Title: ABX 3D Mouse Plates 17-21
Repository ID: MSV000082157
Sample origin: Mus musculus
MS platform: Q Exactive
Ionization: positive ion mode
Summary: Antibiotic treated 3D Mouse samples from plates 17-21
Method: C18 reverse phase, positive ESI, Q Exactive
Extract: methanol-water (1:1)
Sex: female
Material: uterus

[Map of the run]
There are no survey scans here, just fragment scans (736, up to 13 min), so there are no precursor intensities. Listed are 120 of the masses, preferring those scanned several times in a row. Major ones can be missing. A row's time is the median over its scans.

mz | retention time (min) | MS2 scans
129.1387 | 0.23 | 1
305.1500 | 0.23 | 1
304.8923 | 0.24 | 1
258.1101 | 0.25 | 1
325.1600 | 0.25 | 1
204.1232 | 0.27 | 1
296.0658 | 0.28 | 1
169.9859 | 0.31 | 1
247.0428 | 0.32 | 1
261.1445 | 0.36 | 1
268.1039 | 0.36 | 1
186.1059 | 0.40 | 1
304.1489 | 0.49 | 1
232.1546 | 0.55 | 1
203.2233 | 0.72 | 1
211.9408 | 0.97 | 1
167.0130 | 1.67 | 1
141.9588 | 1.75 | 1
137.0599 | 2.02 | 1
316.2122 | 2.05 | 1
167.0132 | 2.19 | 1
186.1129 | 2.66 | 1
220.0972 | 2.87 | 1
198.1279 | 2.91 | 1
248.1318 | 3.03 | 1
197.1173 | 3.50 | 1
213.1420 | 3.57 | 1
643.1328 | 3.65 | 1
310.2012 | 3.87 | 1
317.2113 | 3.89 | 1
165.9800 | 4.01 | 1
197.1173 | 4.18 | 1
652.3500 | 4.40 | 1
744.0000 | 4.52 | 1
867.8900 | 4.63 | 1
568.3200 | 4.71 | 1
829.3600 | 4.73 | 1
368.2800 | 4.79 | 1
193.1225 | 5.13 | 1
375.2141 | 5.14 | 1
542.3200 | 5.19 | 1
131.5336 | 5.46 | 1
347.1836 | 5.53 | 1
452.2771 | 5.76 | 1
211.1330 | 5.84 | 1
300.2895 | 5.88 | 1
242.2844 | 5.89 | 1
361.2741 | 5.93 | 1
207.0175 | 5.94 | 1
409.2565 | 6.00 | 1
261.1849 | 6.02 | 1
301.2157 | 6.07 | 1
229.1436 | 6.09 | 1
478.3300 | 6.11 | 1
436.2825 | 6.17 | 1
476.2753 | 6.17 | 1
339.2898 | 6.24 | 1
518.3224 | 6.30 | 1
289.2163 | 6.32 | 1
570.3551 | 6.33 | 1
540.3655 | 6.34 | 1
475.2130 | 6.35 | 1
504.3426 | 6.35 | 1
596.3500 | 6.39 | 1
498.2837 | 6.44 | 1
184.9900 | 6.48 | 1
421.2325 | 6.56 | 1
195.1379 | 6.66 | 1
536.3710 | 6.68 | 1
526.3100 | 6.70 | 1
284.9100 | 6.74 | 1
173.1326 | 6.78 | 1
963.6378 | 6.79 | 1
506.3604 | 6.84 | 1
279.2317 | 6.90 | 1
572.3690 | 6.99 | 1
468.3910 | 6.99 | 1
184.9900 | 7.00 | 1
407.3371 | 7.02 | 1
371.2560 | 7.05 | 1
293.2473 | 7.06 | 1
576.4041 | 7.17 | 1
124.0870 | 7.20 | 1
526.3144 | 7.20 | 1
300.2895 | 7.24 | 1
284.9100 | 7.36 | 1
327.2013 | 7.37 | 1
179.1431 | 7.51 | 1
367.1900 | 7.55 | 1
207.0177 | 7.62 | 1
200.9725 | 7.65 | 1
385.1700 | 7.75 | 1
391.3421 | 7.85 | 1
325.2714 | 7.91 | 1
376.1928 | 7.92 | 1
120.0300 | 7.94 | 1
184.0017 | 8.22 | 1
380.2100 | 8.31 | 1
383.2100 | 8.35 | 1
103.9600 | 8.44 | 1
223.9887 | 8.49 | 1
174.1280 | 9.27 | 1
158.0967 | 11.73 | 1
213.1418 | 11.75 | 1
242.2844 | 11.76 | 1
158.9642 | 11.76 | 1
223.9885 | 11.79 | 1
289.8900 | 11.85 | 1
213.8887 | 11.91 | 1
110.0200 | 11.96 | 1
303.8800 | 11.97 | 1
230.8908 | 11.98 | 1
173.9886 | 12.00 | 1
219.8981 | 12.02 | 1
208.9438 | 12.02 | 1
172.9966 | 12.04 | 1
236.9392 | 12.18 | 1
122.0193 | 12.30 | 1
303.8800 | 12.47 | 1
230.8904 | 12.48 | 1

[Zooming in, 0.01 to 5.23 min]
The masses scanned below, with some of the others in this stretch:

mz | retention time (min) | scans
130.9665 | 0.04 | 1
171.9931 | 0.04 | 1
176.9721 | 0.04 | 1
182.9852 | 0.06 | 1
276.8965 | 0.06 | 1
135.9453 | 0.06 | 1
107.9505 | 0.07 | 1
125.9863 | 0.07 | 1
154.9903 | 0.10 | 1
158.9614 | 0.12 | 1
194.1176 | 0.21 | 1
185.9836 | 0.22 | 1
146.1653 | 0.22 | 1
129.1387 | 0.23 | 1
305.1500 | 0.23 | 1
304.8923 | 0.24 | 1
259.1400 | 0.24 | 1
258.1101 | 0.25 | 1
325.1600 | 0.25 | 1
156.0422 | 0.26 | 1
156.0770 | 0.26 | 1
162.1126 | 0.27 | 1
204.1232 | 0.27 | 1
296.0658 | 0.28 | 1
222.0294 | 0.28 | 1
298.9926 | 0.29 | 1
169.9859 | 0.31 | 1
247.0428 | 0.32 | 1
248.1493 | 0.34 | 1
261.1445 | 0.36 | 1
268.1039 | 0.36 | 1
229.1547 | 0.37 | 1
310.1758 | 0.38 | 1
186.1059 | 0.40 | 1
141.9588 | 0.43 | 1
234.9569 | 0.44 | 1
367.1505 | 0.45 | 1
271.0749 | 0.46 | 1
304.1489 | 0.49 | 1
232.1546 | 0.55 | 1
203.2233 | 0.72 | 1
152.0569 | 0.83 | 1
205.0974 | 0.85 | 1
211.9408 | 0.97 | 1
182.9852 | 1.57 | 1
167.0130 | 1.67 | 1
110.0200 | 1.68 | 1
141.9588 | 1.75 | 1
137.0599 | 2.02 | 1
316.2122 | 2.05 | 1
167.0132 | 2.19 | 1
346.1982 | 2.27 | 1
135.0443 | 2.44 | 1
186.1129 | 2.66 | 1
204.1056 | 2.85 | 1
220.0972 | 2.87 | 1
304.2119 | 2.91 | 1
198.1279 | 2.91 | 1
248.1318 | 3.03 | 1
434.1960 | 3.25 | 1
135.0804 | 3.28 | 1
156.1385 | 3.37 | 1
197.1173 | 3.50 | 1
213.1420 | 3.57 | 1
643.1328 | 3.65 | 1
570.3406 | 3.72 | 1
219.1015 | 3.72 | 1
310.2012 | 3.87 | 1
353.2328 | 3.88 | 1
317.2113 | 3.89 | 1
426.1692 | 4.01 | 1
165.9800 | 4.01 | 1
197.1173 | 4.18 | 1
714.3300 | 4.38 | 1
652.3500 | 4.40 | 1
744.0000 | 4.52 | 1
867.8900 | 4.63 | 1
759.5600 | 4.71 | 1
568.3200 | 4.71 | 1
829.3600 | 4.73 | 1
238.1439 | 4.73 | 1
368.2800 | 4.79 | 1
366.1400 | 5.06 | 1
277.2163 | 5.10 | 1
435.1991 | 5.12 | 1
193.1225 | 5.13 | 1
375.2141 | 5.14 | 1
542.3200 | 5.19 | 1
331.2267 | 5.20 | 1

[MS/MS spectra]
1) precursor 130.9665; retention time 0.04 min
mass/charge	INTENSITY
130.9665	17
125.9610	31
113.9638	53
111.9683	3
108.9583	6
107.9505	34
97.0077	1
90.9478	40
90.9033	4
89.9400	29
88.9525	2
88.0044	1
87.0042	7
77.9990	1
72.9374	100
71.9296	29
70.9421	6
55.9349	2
Likely inorganic or metal-containing ion.

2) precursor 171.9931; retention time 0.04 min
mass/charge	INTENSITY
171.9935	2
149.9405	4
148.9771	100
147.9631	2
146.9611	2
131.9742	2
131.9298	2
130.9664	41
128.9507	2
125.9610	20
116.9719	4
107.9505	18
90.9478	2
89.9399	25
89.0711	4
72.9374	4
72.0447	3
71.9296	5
Likely inorganic or metal-containing ion.

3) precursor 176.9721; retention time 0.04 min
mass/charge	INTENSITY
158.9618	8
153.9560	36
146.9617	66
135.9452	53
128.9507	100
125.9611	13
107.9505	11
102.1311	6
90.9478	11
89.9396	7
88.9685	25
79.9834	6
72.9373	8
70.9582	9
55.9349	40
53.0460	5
Likely inorganic or metal-containing ion.

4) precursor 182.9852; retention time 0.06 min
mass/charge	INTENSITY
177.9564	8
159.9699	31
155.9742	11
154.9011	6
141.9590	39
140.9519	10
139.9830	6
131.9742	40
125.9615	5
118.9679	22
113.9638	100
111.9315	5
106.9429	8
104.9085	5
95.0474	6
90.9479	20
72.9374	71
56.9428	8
Likely inorganic or metal-containing ion.

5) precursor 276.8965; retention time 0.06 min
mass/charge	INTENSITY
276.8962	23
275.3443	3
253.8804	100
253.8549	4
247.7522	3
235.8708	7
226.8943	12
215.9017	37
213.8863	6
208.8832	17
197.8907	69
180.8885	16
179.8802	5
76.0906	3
Likely inorganic or metal-containing ion.

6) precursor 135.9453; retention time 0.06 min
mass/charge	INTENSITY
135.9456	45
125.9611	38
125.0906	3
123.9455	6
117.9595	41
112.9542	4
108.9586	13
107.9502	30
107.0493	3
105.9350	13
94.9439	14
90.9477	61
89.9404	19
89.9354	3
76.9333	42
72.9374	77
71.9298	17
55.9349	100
Likely inorganic or metal-containing ion.

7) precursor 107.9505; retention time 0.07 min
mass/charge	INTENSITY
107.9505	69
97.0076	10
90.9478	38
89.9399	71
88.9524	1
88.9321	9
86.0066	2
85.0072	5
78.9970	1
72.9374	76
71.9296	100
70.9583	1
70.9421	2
Likely inorganic or metal-containing ion.

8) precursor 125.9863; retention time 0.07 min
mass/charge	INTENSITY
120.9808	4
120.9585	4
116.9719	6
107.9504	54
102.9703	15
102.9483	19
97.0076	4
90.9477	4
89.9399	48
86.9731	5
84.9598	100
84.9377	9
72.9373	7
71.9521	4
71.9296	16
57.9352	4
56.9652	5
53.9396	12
Likely inorganic or metal-containing ion.

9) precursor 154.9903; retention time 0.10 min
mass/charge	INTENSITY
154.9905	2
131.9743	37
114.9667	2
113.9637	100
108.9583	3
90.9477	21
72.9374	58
Likely inorganic or metal-containing ion.

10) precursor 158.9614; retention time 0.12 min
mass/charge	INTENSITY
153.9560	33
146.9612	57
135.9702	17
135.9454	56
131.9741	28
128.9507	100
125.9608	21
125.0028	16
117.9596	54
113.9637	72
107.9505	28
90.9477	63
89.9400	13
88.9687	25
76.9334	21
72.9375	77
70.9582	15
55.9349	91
Likely salt cluster ion.

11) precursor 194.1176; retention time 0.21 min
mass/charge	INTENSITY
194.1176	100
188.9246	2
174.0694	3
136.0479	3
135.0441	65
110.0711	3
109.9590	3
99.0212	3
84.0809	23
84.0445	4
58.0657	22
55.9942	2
Ion C11H16NO2+, likely [M+H]+ of C11H15NO2; structure open.
Peak assignments:
- 194.1176: C11H16NO2+ (precursor)
- 135.0441: C8H7O2+
- 84.0809: C5H10N+
- 84.0445: C4H6NO+
- 58.0657: C3H8N+
Chance of each structure for C11H15NO2 [M+H]+:
- 1,3-Benzodioxolylbutanamine, CCC(N)Cc1ccc2c(c1)OCO2: 6%
- CNC(C)Cc1cccc(C(=O)O)c1 (in silico): 4%
- 3-[[ethyl(methyl)amino]methyl]benzoic acid, CCN(C)Cc1cccc(C(=O)O)c1: 3%
- other: 87%

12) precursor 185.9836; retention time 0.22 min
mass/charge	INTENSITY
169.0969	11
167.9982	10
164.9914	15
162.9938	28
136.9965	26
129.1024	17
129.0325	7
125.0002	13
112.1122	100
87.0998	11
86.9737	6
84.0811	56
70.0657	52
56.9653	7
Likely inorganic or metal-containing ion. This scan alone may not settle the call.

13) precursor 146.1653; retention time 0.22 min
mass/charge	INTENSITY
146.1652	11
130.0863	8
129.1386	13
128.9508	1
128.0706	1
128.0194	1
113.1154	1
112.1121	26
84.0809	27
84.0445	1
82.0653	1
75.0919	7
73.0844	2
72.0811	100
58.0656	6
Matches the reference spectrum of spermidine. Formula C7H19N3, ion [M+H]+, structure NCCCCNCCCN.
Peak assignments:
- 146.1652: C7H20N3+ (precursor)
- 129.1386: C7H17N2+
- 75.0919: C3H11N2+
- 72.0811: C4H10N+ (piece *CCCCN)
- 58.0656: C3H8N+

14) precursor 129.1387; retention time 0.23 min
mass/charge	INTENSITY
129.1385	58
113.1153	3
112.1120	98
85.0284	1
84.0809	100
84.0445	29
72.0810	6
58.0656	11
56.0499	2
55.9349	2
Comes out with scan 13, and together they fit one molecule, C7H19N3, as [M+H]+ there and [M+H-NH3]+ here. So this ion is probably C7H17N2+.
Peak assignments:
- 129.1385: C7H17N2+ (precursor)
- 112.1120: C7H14N+
- 84.0809: C5H10N+
- 72.0810: C4H10N+
- 58.0656: C3H8N+

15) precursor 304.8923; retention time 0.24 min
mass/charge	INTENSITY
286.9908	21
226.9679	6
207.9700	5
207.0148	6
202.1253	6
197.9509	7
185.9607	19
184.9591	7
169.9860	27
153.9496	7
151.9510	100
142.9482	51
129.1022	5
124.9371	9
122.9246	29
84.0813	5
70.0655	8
Likely inorganic or metal-containing ion.

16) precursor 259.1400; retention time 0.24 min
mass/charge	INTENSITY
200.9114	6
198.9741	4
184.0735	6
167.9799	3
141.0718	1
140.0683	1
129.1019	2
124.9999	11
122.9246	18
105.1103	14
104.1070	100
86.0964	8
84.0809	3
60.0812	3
Formula candidates: C10H19N4O4+ 0.25. By mass alone: 104.1070 C5H14NO+, 86.0964 C5H12N+. Possible markers: 104.1070 (choline).

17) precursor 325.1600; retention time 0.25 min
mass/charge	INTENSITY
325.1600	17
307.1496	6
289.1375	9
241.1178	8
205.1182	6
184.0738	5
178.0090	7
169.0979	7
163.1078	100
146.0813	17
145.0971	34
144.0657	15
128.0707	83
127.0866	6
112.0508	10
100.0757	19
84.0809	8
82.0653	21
[M+H]+ of C12H24N2O8; probably 5-(beta-galactosyloxy)-lysine, NCC(CCC(N)C(=O)O)OC1OC(CO)C(O)C(O)C1O or a near isomer.
Peak assignments:
- 325.1600: C12H25N2O8+ (precursor)
- 307.1496: C12H23N2O7+
- 241.1178: C11H17N2O4+
- 205.1182: C8H17N2O4+
- 169.0979: C8H13N2O2+
- 163.1078: C6H15N2O3+
- 146.0813: C6H12NO3+
- 145.0971: C6H13N2O2+
- 144.0657: C6H10NO3+
- 128.0707: C6H10NO2+
- 127.0866: C6H11N2O+
- 100.0757: C5H10NO+
- 84.0809: C5H10N+
- 82.0653: C5H8N+

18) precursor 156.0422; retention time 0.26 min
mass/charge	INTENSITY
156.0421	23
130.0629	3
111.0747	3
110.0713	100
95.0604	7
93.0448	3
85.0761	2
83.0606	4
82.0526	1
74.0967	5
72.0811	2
Likely inorganic or metal-containing ion. This scan alone may not settle the call.

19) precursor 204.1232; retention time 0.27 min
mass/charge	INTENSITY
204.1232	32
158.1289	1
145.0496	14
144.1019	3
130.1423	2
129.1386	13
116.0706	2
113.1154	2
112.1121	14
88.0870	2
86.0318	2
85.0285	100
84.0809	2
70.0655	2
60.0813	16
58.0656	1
[M]+ of C9H18NO4; a weak lead is Acetylcarnitine, CC(=O)OC(CC(=O)O)C[N+](C)(C)C or something close to it.
Peak assignments:
- 204.1232: C9H18NO4+ (precursor)
- 145.0496: C6H9O4+
- 112.1121: C7H14N+
- 85.0285: C4H5O2+
- 60.0813: C3H10N+

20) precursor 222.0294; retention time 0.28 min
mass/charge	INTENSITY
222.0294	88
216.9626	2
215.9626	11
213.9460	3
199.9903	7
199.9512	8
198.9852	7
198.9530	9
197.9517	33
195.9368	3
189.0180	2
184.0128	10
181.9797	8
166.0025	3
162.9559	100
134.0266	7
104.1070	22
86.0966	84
Ion formula C5H14KNO4P+; adduct and structure open. Another ion of the same compound would help confirm this.
Peak assignments:
- 222.0294: C5H14KNO4P+ (precursor)
- 162.9559: C2H5KO4P+
- 104.1070: C5H14NO+
- 86.0966: C5H12N+

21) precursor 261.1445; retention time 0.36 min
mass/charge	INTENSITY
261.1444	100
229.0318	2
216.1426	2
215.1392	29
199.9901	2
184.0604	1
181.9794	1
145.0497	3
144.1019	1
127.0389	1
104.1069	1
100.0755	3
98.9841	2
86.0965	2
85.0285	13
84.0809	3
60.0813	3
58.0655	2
Ion formula C11H21N2O5+; adduct and structure open.
Peak assignments:
- 261.1444: C11H21N2O5+ (precursor)
- 215.1392: C10H19N2O3+
- 145.0497: C6H9O4+
- 104.1069: C5H14NO+
- 100.0755: C5H10NO+
- 86.0965: C5H12N+
- 85.0285: C4H5O2+
- 84.0809: C5H10N+
- 60.0813: C3H10N+
- 58.0655: C3H8N+

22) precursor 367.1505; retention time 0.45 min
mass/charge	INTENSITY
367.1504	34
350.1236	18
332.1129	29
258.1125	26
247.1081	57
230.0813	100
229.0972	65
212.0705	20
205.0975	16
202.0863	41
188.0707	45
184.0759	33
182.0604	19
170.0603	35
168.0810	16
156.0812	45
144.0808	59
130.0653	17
Level 3: C17H22N2O7 | [M+H]+ | 1-beta-D-Glucopyranosyl-L-tryptophan or isomer | NC(Cc1cn(C2OC(CO)C(O)C(O)C2O)c2ccccc12)C(=O)O.
Peak assignments:
- 367.1504: C17H23N2O7+ (precursor)
- 332.1129: C17H18NO6+
- 258.1125: C15H16NO3+
- 230.0813: C13H12NO3+
- 229.0972: C13H13N2O2+
- 202.0863: C12H12NO2+
- 188.0707: C11H10NO2+
- 184.0759: C12H10NO+
- 182.0604: C12H8NO+
- 170.0603: C11H8NO+
- 168.0810: C12H10N+
- 156.0812: C11H10N+
- 144.0808: C10H10N+
- 130.0653: C9H8N+

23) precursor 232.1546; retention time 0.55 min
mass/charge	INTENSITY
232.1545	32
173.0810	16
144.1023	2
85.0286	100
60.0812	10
Ion formula C11H22NO4+; adduct and structure open. Class: Fatty Acyls.
Peak assignments:
- 232.1545: C11H22NO4+ (precursor)
- 173.0810: C8H13O4+
- 85.0286: C4H5O2+
- 60.0812: C3H10N+

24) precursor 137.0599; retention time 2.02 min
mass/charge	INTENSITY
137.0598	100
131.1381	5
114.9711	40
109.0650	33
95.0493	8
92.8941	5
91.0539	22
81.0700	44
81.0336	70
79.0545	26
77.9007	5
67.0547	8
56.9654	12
Ion formula C8H9O2+; adduct and structure open.
Peak assignments:
- 137.0598: C8H9O2+ (precursor)
- 109.0650: C7H9O+
- 95.0493: C6H7O+
- 91.0539: C7H7+
- 81.0700: C6H9+
- 81.0336: C5H5O+
- 79.0545: C6H7+
- 67.0547: C5H7+
Chance of each structure:
- alpha-Methyl-2-furanacrolein, CC(C=O)=Cc1ccco1 as [M+H]+: 12%
- Furfuryl propionate, CCC(=O)OCc1ccco1 as [M+H-H2O]+: 4%
- 3-(3-Furanyl)-2-methyl-2-propenal, CC(C=O)=Cc1ccoc1 as [M+H]+: 3%
- other: 81%

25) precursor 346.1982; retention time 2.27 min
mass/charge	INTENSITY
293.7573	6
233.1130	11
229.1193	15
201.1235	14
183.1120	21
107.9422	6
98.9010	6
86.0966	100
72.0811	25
Ion C15H28N3O6+, likely [M+H]+ of C15H27N3O6; structure open. Class: Polypeptides.
Peak assignments:
- 233.1130: C9H17N2O5+
- 229.1193: C10H17N2O4+
- 201.1235: C9H17N2O3+
- 183.1120: C9H15N2O2+
- 86.0966: C5H12N+
- 72.0811: C4H10N+
Chance of each structure for C15H27N3O6 [M+H]+:
- Ile-Asp-Val, CCC(C)C(N)C(=O)NC(CC(=O)O)C(=O)NC(C(=O)O)C(C)C: 48%
- Leu-Asp-Val, CC(C)CC(N)C(=O)NC(CC(=O)O)C(=O)NC(C(=O)O)C(C)C: 17%
- other: 35%

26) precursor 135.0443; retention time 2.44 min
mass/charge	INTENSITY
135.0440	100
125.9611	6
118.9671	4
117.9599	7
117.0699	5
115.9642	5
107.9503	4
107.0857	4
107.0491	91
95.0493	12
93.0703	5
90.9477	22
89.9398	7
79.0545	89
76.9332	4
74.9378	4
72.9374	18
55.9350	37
Ion formula C8H7O2+; adduct and structure open.
Peak assignments:
- 135.0440: C8H7O2+ (precursor)
- 107.0491: C7H7O+
- 79.0545: C6H7+
Chance of each structure for C8H8O3 [M+H-H2O]+:
- Mandelic acid, O=C(O)C(O)c1ccccc1: 37%
- other: 63%

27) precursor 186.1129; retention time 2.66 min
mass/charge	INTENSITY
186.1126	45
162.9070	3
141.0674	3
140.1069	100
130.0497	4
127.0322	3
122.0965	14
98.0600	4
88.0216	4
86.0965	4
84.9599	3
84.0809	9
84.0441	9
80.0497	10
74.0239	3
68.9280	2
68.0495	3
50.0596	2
Ion C9H16NO3+, likely [M+H]+ of C9H15NO3; structure open.
Peak assignments:
- 186.1126: C9H16NO3+ (precursor)
- 140.1069: C8H14NO+
- 122.0965: C8H12N+
- 98.0600: C5H8NO+
- 86.0965: C5H12N+
- 84.0809: C5H10N+
- 84.0441: C4H6NO+
- 80.0497: C5H6N+

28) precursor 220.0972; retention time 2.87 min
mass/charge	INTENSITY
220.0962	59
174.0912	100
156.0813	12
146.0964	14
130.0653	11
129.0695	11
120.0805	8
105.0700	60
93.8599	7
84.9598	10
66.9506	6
Ion formula C12H14NO3+; adduct and structure open.
Peak assignments:
- 220.0962: C12H14NO3+ (precursor)
- 174.0912: C11H12NO+
- 156.0813: C11H10N+
- 146.0964: C10H12N+
- 130.0653: C9H8N+
- 129.0695: C10H9+
- 120.0805: C8H10N+
- 105.0700: C8H9+

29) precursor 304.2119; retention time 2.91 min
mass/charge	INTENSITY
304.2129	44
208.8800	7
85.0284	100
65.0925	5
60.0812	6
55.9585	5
CAR 8:0;O, C15H29NO5, [M+H]+; acylcarnitine by its class-specific fragments.
Peak assignments:
- 304.2129: C15H30NO5+ (precursor)
- 85.0284: C4H5O2+
- 60.0812: C3H10N+

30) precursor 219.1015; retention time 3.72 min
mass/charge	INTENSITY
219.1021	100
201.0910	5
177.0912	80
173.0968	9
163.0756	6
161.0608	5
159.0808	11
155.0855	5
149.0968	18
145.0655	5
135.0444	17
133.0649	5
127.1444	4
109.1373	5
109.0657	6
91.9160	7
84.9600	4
Ion formula C13H15O3+; adduct and structure open.
Peak assignments:
- 219.1021: C13H15O3+ (precursor)
- 201.0910: C13H13O2+
- 177.0912: C11H13O2+
- 173.0968: C12H13O+
- 163.0756: C10H11O2+
- 161.0608: C10H9O2+
- 159.0808: C11H11O+
- 155.0855: C12H11+
- 149.0968: C10H13O+
- 145.0655: C10H9O+
- 135.0444: C8H7O2+
- 133.0649: C9H9O+
- 109.0657: C7H9O+

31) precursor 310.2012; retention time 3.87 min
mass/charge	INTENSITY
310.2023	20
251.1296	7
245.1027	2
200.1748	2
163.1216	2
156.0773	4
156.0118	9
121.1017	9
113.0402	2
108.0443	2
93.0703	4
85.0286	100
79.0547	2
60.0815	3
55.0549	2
acylcarnitine; CAR 10:3; C17H27NO4; [M+H]+. The chain is known only by its carbons and double bonds.
Peak assignments:
- 310.2023: C17H28NO4+ (precursor)
- 121.1017: C9H13+
- 85.0286: C4H5O2+

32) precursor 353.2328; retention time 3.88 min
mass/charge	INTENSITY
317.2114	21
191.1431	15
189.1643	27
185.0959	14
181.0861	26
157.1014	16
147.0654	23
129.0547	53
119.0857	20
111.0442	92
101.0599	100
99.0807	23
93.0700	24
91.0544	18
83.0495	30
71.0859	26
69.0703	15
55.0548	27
[M+H]+ of C20H32O5; a weak lead is PGI2, CCCCCC(O)C=CC1C(O)CC2OC(=CCCCC(=O)O)CC21 or something close to it.
Peak assignments:
- 317.2114: C20H29O3+
- 191.1431: C13H19O+
- 189.1643: C14H21+
- 185.0959: C13H13O+
- 181.0861: C10H13O3+
- 157.1014: C12H13+
- 147.0654: C6H11O4+
- 129.0547: C6H9O3+
- 119.0857: C9H11+
- 111.0442: C6H7O2+
- 101.0599: C5H9O2+
- 99.0807: C6H11O+
- 93.0700: C7H9+
- 91.0544: C7H7+
- 83.0495: C5H7O+
- 71.0859: C5H11+
- 69.0703: C5H9+
- 55.0548: C4H7+

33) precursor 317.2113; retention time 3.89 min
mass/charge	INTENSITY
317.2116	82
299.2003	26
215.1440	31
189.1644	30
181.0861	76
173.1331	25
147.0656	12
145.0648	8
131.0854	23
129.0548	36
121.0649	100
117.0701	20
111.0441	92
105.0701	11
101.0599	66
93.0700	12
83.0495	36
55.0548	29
Elutes with scan 32, and together they fit one molecule, C20H32O5, as [M+H]+ there and [M+H-2H2O]+ here. That would make the ion C20H29O3+.
Peak assignments:
- 317.2116: C20H29O3+ (precursor)
- 299.2003: C20H27O2+
- 215.1440: C15H19O+
- 189.1644: C14H21+
- 181.0861: C10H13O3+
- 173.1331: C13H17+
- 145.0648: C10H9O+
- 131.0854: C10H11+
- 129.0548: C6H9O3+
- 121.0649: C8H9O+
- 117.0701: C9H9+
- 111.0441: C6H7O2+
- 105.0701: C8H9+
- 101.0599: C5H9O2+
- 93.0700: C7H9+
- 83.0495: C5H7O+
- 55.0548: C4H7+

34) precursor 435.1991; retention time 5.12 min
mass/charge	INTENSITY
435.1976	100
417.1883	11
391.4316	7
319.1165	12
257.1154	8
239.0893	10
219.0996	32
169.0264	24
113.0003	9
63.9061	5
Ion C21H32NaO8+, likely [M+Na]+ of C21H32O8; structure open.
Peak assignments:
- 435.1976: C21H32NaO8+ (precursor)
- 417.1883: C21H30NaO7+
- 319.1165: C15H20NaO6+
- 257.1154: C14H18NaO3+
- 239.0893: C10H16NaO5+
- 219.0996: C11H16NaO3+
- 169.0264: C9H6NaO2+
Chance of each structure for C21H32O8 [M+Na]+:
- C=CC1C(OC2OC(CO)C3(O)CCC(C)C2(O)C3O)CC=C(C(=O)OC)C1C (in silico): 6%
- CC(C)CC(=O)C1=C(O)C(O)(C(=O)CC2OC2(C)C)C(CC(O)C(C)(C)O)C1=O: 4%
- other: 90%

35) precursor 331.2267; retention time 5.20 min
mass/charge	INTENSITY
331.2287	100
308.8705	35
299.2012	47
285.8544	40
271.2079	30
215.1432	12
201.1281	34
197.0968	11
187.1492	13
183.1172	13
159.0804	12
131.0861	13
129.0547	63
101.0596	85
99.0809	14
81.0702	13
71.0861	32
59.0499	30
Ion formula C21H31O3+; adduct and structure open.
Peak assignments:
- 331.2287: C21H31O3+ (precursor)
- 299.2012: C20H27O2+
- 215.1432: C15H19O+
- 201.1281: C14H17O+
- 187.1492: C14H19+
- 183.1172: C14H15+
- 159.0804: C11H11O+
- 131.0861: C10H11+
- 129.0547: C6H9O3+
- 101.0596: C5H9O2+
- 99.0809: C6H11O+
- 81.0702: C6H9+
- 71.0861: C5H11+
- 59.0499: C3H7O+

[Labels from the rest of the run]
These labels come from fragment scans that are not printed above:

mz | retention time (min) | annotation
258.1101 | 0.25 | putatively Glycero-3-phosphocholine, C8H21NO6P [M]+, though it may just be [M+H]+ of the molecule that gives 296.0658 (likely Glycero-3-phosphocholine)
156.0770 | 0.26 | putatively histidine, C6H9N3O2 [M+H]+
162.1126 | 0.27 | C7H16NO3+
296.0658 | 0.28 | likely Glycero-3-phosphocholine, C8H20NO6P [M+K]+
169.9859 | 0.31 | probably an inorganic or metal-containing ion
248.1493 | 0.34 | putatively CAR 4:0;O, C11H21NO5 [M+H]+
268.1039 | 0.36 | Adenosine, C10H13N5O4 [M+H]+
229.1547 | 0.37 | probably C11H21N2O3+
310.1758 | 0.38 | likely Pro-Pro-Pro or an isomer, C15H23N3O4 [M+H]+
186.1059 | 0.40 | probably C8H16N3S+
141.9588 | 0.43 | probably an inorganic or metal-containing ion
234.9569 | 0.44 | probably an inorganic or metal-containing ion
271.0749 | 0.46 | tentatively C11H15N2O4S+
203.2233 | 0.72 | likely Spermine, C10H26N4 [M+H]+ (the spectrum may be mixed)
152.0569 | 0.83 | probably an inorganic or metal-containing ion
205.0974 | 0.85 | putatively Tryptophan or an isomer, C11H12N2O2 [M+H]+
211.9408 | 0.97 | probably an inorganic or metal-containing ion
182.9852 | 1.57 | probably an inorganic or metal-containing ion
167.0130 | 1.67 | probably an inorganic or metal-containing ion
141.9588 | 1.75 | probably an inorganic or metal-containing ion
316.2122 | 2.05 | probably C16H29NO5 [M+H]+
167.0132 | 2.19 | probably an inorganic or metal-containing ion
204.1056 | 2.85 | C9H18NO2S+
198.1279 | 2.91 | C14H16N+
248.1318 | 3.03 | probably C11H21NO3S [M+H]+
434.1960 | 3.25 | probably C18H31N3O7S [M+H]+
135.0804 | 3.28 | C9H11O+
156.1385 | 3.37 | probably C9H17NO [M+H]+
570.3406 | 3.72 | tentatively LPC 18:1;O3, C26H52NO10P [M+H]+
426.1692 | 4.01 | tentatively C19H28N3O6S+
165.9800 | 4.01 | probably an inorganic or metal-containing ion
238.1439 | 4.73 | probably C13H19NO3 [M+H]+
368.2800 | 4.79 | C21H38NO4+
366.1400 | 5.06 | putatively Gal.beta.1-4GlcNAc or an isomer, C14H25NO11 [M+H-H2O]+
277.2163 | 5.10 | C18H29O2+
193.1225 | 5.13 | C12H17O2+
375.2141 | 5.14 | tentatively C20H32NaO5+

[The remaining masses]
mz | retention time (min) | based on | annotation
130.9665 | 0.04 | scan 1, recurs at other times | probably an inorganic or metal-containing ion (perhaps background, or a peak's tail)
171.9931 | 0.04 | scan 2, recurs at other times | probably an inorganic or metal-containing ion (perhaps background, or a peak's tail)
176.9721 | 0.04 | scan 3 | probably an inorganic or metal-containing ion
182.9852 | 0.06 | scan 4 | probably an inorganic or metal-containing ion
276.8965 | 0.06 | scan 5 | probably an inorganic or metal-containing ion
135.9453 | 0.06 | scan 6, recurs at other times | probably an inorganic or metal-containing ion (perhaps background, or a peak's tail)
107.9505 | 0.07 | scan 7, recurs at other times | probably an inorganic or metal-containing ion (perhaps background, or a peak's tail)
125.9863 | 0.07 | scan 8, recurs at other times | probably an inorganic or metal-containing ion (perhaps background, or a peak's tail)
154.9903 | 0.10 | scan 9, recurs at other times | probably an inorganic or metal-containing ion (perhaps background, or a peak's tail)
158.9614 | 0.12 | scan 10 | probably a salt cluster ion
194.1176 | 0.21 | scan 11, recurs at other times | probably C11H15NO2 [M+H]+ (perhaps background, or a peak's tail)
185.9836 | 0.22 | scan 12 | probably an inorganic or metal-containing ion
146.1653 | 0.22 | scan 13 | putatively spermidine, C7H19N3 [M+H]+
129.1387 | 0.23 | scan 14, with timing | probably [M+H-NH3]+ of the molecule that gives 146.1653 (putatively spermidine)
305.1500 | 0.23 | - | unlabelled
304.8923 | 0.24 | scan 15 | probably an inorganic or metal-containing ion
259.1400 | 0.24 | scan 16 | unlabelled
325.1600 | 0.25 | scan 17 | likely 5-(beta-galactosyloxy)-lysine or an isomer, C12H24N2O8 [M+H]+
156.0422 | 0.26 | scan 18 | probably an inorganic or metal-containing ion
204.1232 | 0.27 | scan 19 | tentatively Acetylcarnitine or an isomer, C9H18NO4 [M]+
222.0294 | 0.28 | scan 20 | probably C5H14KNO4P+
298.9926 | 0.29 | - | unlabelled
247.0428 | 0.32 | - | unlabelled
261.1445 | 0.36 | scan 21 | C11H21N2O5+
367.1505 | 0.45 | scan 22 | tentatively 1-beta-D-Glucopyranosyl-L-tryptophan or an isomer, C17H22N2O7 [M+H]+
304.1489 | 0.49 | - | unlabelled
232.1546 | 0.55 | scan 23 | C11H22NO4+
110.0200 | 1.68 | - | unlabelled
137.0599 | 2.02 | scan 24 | C8H9O2+
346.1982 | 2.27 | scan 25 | probably C15H27N3O6 [M+H]+
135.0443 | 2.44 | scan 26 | C8H7O2+
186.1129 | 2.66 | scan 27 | probably C9H15NO3 [M+H]+
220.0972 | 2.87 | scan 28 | C12H14NO3+
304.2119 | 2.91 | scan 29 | CAR 8:0;O, C15H29NO5 [M+H]+
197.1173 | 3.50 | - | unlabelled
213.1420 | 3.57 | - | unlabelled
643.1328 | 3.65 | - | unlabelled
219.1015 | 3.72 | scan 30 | C13H15O3+
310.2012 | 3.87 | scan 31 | CAR 10:3, C17H27NO4 [M+H]+
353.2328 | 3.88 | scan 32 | tentatively PGI2 or an isomer, C20H32O5 [M+H]+
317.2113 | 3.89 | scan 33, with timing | probably [M+H-2H2O]+ of the molecule that gives 353.2328 (tentatively PGI2 or an isomer)
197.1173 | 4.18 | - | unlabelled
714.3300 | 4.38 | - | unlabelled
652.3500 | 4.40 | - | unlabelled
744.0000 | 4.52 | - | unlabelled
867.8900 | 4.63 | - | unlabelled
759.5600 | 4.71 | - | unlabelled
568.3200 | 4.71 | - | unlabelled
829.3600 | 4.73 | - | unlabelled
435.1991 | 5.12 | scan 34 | probably C21H32O8 [M+Na]+
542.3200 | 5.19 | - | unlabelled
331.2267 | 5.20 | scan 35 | C21H31O3+

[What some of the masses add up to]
- At 0.22 min, 2 masses probably come from one molecule, putatively spermidine (C7H19N3): 146.1653 [M+H]+ and 129.1387 [M+H-NH3]+.
- At 3.88 min, 2 masses probably come from one molecule, tentatively PGI2 or an isomer (C20H32O5): 353.2328 [M+H]+ and 317.2113 [M+H-2H2O]+.